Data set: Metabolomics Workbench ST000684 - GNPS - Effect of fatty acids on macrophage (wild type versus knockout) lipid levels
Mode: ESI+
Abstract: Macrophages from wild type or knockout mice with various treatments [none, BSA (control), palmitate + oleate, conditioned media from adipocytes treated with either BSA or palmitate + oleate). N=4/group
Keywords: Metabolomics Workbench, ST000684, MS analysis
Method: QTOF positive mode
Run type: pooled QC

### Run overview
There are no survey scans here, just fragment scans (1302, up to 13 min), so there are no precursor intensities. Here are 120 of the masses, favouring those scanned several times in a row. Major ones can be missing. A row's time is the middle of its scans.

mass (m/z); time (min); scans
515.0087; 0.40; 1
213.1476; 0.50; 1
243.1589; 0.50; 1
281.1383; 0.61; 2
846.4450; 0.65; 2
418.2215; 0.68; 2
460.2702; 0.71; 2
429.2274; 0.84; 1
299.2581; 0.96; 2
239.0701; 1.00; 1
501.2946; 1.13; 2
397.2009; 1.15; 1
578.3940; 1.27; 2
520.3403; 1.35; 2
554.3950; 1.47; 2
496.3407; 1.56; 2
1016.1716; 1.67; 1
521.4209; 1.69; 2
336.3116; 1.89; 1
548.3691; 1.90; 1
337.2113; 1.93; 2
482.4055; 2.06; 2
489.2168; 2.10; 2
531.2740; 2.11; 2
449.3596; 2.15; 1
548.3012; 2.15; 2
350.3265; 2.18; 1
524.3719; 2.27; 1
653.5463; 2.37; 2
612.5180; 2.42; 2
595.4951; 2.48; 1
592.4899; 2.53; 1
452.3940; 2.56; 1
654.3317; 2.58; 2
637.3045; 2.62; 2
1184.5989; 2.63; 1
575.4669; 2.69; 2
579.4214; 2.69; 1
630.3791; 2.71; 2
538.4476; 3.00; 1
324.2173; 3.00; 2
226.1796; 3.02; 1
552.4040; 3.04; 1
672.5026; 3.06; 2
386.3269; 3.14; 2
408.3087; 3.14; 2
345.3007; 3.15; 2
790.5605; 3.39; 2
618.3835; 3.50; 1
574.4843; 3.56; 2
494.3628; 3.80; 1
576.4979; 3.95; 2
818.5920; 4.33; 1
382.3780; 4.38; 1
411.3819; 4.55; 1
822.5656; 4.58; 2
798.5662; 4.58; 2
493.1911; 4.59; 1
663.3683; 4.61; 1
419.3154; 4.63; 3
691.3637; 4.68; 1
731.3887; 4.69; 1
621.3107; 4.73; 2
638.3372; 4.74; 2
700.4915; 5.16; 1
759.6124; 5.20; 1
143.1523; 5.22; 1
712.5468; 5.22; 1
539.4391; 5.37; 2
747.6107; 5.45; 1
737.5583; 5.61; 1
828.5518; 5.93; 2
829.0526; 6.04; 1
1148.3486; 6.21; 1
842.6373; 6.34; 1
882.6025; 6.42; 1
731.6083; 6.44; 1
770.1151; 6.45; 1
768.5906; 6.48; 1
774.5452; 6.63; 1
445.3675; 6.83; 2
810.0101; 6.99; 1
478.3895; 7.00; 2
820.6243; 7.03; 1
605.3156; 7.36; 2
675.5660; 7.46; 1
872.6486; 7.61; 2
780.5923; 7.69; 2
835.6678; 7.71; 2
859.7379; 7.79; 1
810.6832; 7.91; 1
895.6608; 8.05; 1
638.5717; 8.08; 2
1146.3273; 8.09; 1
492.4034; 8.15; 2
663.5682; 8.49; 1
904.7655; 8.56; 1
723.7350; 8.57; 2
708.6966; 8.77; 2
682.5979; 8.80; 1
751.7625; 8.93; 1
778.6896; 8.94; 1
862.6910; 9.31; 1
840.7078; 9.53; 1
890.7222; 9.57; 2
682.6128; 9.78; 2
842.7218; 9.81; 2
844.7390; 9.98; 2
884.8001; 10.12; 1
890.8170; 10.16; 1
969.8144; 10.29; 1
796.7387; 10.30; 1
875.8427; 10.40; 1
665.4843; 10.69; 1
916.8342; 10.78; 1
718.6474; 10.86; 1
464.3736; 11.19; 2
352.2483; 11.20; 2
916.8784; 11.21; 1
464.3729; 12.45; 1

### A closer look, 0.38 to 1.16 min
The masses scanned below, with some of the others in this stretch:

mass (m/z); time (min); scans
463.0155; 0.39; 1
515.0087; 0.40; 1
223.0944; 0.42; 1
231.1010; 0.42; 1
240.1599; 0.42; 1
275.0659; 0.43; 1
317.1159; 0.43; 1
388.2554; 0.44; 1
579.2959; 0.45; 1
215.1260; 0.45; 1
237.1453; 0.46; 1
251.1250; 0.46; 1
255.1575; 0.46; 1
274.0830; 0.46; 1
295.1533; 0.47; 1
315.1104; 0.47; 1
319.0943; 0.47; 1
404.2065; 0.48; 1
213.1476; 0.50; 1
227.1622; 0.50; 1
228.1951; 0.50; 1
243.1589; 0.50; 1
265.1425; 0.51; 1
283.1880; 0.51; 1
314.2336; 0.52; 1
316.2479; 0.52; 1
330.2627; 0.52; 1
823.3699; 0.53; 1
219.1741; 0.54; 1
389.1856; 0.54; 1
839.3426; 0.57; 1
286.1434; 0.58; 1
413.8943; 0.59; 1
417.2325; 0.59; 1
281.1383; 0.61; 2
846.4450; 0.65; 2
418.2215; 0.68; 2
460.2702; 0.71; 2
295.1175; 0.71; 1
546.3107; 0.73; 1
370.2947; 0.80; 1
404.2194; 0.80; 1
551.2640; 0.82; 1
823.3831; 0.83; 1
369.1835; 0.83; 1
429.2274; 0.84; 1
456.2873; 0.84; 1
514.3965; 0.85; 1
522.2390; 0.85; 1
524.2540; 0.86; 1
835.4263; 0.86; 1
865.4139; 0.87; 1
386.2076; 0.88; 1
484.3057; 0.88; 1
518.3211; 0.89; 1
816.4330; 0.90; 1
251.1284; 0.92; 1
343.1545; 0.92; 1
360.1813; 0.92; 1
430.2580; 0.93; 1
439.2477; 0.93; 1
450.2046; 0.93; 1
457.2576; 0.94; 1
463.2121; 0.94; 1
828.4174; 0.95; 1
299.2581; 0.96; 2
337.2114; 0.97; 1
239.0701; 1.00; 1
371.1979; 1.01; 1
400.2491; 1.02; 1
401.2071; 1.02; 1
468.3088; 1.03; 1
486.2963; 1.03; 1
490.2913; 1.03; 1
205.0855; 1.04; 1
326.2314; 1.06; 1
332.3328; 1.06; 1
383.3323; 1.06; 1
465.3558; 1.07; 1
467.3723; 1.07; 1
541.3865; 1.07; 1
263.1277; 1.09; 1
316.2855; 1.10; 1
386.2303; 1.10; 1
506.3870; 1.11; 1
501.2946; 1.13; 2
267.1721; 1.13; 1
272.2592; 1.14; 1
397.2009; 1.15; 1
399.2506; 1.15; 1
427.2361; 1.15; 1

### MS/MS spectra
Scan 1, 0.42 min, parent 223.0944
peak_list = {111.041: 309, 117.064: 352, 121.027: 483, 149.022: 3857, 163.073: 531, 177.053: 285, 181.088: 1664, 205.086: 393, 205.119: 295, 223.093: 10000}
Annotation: Tentative composition C10H16NaO4+. The call may need more than this one scan.

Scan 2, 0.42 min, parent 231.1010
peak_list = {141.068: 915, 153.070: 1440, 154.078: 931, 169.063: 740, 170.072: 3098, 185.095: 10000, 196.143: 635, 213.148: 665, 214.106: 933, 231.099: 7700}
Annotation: Precursor loses CH2O2 to 185.095. Tentative formulas, best first: C14H15O3+ 0.90. Assuming C14H15O3+: assigned product ions: 185.095 C13H13O+, 153.070 C12H9+.

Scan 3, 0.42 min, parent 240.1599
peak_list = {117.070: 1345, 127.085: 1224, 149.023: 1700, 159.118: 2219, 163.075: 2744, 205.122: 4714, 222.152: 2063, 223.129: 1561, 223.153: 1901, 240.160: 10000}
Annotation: Composition C13H22NO3+; not identified further.

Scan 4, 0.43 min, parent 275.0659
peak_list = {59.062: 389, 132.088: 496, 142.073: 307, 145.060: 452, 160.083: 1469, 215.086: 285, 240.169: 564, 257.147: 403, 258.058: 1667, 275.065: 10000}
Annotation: Unknown.

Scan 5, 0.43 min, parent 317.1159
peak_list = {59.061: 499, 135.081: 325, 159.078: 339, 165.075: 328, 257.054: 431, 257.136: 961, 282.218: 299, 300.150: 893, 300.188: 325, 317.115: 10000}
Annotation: Fragments with one fitting formula: 135.081 C9H11O+.

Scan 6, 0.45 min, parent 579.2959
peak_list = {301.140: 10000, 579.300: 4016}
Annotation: Tentative composition C32H44NaO8+. This scan alone may not settle the call. (p = 0.77).
Annotated peaks: m/z 301.140 C16H22NaO4+

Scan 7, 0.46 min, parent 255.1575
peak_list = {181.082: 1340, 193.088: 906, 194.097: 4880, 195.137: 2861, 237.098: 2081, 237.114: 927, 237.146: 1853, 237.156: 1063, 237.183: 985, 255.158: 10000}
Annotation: Precursor loses H2O to 237.146.

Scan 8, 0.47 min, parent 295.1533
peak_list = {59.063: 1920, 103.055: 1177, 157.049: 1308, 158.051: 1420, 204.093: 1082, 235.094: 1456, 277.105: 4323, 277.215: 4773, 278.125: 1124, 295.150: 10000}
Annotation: Precursor loses NH3 to 278.125. Fragments with one fitting formula: 103.055 C8H7+.

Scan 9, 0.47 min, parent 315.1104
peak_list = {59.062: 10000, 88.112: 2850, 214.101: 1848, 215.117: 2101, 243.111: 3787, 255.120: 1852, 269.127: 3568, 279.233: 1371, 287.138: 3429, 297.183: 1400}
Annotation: Fragments with one fitting formula: 88.112 C5H14N+.

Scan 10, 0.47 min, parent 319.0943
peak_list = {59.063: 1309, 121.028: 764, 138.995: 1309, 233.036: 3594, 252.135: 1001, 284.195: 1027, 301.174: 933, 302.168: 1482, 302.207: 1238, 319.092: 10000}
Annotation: Tentative composition C15H20KO5+. This ion alone may not settle the call.

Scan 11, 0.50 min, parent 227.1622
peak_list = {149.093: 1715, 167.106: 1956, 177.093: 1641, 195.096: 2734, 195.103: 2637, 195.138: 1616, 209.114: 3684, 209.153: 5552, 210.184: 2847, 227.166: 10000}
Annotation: Unknown.

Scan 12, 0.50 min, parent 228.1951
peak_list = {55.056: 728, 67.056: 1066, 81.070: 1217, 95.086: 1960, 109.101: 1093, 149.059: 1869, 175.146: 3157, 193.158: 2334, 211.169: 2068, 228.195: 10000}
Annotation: Composition C13H26NO2+; not identified further.

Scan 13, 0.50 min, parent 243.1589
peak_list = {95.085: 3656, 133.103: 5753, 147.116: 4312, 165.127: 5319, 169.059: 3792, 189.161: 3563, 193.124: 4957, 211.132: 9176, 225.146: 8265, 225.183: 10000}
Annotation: Precursor loses CH4O to 211.132. Fragments with one fitting formula: 95.085 C7H11+.

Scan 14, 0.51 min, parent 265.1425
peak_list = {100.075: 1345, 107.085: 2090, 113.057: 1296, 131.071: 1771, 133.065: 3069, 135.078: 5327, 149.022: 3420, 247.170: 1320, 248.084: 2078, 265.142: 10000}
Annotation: Tentative composition C13H22NaO4+. This ion alone may not settle the call. (p = 0.88).
Annotated peaks: m/z 265.142 precursor; m/z 135.078 C7H12NaO+; m/z 133.065 C9H9O+; m/z 131.071 C6H11O3+; m/z 113.057 C4H10NaO2+; m/z 107.085 C8H11+

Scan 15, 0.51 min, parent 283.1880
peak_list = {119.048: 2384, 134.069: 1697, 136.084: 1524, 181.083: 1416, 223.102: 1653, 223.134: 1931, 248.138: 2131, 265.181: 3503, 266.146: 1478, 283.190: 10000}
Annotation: Not annotated.

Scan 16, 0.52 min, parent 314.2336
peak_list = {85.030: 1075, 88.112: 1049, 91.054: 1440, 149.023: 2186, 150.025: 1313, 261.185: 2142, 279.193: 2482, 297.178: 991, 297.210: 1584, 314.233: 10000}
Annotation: Tentative composition C17H32NO4+. The call may need more than this one scan.

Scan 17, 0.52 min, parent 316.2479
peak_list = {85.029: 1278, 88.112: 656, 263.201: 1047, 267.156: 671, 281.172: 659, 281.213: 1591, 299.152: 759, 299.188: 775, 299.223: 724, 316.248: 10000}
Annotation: Composition C17H34NO4+; not identified further.

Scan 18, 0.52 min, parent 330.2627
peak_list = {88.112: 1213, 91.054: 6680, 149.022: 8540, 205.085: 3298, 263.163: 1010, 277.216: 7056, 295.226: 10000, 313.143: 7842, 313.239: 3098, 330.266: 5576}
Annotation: Precursor loses H2O + NH3 to 295.226. Fragments with one fitting formula: 91.054 C7H7+, 88.112 C5H14N+.

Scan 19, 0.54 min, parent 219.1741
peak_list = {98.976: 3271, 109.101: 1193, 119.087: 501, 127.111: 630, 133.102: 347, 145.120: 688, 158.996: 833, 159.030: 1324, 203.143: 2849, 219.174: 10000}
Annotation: C15H23O+; most likely C15H22O as [M+H]+. No structure assigned.

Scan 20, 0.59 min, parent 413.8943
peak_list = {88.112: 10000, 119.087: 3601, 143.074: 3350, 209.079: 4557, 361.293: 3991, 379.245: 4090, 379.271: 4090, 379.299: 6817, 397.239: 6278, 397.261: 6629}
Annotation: Fragments with one fitting formula: 88.112 C5H14N+.

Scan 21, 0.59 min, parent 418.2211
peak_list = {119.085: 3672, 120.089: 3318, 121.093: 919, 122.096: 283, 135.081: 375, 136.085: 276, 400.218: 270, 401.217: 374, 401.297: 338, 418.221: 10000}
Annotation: Fragments with one fitting formula: 119.085 C9H11+.

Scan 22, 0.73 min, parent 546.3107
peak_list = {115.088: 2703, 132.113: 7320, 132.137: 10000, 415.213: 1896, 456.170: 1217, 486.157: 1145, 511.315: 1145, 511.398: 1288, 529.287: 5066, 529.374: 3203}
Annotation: Fragments with one fitting formula: 132.137 C7H18NO+, 132.113 C5H14N3O+.

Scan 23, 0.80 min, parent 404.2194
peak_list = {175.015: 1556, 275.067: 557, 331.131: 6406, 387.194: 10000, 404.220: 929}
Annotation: Reads as metal adduct ion. (p = 0.57)

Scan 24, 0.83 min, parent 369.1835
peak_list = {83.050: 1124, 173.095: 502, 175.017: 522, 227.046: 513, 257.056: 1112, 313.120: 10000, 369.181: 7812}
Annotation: Precursor loses C4H8 to 313.120. Tentative formulas, best first: C19H30O5P+ 0.55. The first would be C19H29O5P as [M+H]+. Assuming C19H30O5P+: fragment formulas: 313.120 C15H22O5P+, 257.056 C11H14O5P+, 227.046 C10H12O4P+, 173.095 C12H13O+, 83.050 C5H7O+.

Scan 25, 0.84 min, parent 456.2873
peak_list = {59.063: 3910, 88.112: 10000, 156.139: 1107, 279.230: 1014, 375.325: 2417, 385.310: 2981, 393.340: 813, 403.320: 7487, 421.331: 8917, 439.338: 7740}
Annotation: Fragments with one fitting formula: 156.139 C9H18NO+, 88.112 C5H14N+.

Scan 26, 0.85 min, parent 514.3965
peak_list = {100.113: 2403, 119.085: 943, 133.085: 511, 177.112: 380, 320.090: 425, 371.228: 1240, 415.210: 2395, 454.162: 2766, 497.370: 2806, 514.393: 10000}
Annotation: Tentative composition C25H56NO9+. This scan alone may not settle the call.

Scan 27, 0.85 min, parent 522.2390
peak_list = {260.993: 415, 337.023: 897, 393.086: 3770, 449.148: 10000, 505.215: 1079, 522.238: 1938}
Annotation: Tentative formulas, best first: C27H37N3NaO4S+ 0.16.

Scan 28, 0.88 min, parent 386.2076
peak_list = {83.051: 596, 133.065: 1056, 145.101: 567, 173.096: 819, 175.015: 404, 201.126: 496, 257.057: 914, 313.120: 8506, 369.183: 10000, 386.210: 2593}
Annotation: Tentative composition C19H33NO5P+. (p = 0.57).
Annotated peaks: m/z 386.210 precursor; m/z 369.183 C19H30O5P+; m/z 313.120 C15H22O5P+; m/z 257.057 C11H14O5P+; m/z 175.015 C6H8O4P+; m/z 173.096 C12H13O+; m/z 145.101 C11H13+; m/z 133.065 C9H9O+

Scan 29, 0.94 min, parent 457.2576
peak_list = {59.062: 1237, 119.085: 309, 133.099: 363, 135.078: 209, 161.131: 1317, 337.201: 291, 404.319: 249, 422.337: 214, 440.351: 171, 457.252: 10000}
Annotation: Fragments with one fitting formula: 119.085 C9H11+.

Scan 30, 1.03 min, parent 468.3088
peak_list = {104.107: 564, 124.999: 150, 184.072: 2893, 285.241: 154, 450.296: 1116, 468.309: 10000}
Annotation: Fragments are those of a lysophosphatidylcholine. Mass fits LPC 14:0, C22H46NO7P, as [M+H]+.
Annotated peaks: m/z 468.309 precursor; m/z 450.296 C22H45NO6P+; m/z 285.241 C17H33O3+; m/z 184.072 C5H15NO4P+; m/z 124.999 C2H6O4P+; m/z 104.107 C5H14NO+

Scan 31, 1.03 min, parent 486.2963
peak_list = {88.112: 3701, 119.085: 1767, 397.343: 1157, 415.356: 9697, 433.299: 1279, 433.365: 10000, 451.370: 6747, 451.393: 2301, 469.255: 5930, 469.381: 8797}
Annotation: Fragments with one fitting formula: 119.085 C9H11+, 88.112 C5H14N+.

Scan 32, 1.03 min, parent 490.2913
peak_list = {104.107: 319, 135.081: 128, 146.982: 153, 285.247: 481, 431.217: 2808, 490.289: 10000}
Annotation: Elutes with scan 30, and the two masses fit one molecule, C22H46NO7P, as [M+H]+ there and [M+Na]+ here. Tentatively the lipid LPC 14:0 (C22H46NO7P, [M+Na]+). (p = 0.51).
Annotated peaks: m/z 490.289 precursor; m/z 431.217 C19H37NaO7P+; m/z 146.982 C2H5NaO4P+; m/z 135.081 C9H11O+; m/z 104.107 C5H14NO+

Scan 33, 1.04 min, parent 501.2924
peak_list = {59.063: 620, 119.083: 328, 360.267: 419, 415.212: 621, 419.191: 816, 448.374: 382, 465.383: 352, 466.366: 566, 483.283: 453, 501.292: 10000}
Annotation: No confident match or formula.

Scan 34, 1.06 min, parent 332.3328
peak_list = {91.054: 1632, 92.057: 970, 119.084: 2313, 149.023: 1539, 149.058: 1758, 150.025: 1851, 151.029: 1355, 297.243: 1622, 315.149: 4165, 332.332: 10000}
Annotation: Tentative composition C23H42N+.

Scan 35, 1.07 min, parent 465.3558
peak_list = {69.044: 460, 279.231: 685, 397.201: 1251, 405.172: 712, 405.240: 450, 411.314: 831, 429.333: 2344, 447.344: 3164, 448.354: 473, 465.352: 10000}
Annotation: Precursor loses H2O to 447.344, 2 H2O to 429.333. Fragments with one fitting formula: 69.044 C3H5N2+.

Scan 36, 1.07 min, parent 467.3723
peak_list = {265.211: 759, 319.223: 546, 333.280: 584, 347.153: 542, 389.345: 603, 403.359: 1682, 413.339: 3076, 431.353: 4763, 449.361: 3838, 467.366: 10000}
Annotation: Precursor loses H2O to 449.361, 3 H2O to 413.339. Tentative formulas, best first: C28H51O5+ 0.91. Assuming C28H51O5+: assigned product ions: 449.361 C28H49O4+, 431.353 C28H47O3+, 413.339 C28H45O2+.

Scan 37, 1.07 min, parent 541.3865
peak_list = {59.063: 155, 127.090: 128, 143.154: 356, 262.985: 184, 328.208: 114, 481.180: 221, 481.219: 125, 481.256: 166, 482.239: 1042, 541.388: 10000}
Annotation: Fragments with one fitting formula: 143.154 C8H19N2+.

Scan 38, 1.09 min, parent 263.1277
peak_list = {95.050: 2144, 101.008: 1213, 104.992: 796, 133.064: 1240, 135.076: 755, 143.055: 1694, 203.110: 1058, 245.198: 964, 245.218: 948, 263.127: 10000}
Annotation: Tentative composition C15H19O4+. The call may need more than this one scan.

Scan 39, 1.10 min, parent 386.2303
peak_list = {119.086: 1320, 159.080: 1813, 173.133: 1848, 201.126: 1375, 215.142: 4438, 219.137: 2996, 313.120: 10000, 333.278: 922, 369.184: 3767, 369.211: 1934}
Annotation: Fragments with one fitting formula: 173.133 C13H17+.

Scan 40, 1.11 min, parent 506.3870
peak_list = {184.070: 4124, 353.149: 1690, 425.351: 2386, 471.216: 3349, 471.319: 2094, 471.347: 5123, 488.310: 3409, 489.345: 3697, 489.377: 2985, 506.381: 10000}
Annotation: Precursor loses H2O + NH3 to 471.347.

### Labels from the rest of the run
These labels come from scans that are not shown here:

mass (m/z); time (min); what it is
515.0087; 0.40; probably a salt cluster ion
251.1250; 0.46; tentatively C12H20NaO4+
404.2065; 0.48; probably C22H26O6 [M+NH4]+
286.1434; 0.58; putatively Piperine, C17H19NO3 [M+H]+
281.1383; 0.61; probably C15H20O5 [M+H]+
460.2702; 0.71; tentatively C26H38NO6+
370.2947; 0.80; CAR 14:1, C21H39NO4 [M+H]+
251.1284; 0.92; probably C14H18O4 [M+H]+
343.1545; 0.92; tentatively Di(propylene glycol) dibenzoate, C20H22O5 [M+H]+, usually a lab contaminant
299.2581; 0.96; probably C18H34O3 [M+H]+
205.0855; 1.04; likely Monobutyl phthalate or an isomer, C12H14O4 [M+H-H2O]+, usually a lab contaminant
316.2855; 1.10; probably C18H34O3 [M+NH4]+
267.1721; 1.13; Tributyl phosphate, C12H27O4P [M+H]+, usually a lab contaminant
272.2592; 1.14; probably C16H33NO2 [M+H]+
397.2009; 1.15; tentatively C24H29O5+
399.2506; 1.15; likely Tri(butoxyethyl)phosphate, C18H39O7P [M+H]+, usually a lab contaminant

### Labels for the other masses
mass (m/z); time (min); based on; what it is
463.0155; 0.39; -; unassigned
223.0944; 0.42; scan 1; tentatively C10H16NaO4+
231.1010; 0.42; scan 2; unassigned
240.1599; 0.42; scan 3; probably C13H22NO3+
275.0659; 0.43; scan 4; unassigned
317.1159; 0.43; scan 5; unassigned
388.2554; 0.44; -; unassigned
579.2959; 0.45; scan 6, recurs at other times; tentatively C32H44NaO8+ (perhaps background, or a peak's tail)
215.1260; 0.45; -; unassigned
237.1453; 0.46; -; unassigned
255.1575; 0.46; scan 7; unassigned
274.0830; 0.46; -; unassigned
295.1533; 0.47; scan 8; unassigned
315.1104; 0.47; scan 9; unassigned
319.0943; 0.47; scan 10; tentatively C15H20KO5+
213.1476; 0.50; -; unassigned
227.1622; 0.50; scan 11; unassigned
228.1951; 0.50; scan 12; probably C13H26NO2+
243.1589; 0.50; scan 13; unassigned
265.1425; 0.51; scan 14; tentatively C13H22NaO4+
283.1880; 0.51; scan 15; unassigned
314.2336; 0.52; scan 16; tentatively C17H32NO4+
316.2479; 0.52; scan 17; probably C17H34NO4+
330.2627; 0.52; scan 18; unassigned
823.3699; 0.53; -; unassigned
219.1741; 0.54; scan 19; probably C15H22O [M+H]+
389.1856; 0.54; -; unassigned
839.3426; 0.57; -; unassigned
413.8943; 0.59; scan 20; unassigned
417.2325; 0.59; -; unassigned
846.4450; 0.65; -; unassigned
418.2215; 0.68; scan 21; unassigned
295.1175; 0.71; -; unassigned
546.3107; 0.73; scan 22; unassigned
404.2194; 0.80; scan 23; probably a metal adduct ion
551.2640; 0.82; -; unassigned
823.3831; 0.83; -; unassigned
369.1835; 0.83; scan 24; unassigned
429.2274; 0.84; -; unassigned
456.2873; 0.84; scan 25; unassigned
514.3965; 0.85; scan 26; tentatively C25H56NO9+
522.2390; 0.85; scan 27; unassigned
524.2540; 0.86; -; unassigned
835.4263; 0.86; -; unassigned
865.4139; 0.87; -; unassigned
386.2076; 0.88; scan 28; tentatively C19H33NO5P+
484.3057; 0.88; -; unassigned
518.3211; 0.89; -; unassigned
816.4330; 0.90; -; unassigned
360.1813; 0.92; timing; probably [M+NH4]+ of the molecule that gives 343.1545 (tentatively Di(propylene glycol) dibenzoate), usually a lab contaminant
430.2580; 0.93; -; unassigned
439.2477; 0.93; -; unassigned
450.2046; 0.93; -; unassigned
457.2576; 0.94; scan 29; unassigned
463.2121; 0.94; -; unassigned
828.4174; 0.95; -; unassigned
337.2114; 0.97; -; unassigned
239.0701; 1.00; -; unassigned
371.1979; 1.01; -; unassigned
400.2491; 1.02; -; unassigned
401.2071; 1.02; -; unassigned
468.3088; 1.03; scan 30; LPC 14:0, C22H46NO7P [M+H]+
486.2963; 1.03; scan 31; unassigned
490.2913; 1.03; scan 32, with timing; probably [M+Na]+ of the molecule that gives 468.3088 (LPC 14:0)
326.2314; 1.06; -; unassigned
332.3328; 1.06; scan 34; tentatively C23H42N+
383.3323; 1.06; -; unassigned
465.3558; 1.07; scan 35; unassigned
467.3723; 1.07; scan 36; unassigned
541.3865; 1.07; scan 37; unassigned
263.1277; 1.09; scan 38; tentatively C15H19O4+
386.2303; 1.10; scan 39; unassigned
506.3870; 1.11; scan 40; unassigned
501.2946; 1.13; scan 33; unassigned
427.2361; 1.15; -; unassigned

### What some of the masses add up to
- At 0.92 min, 2 masses probably come from one molecule, tentatively Di(propylene glycol) dibenzoate (C20H22O5), usually a lab contaminant: 343.1545 [M+H]+ and 360.1813 [M+NH4]+.
- At 1.03 min, 2 masses probably come from one molecule, LPC 14:0 (C22H46NO7P): 468.3088 [M+H]+ and 490.2913 [M+Na]+.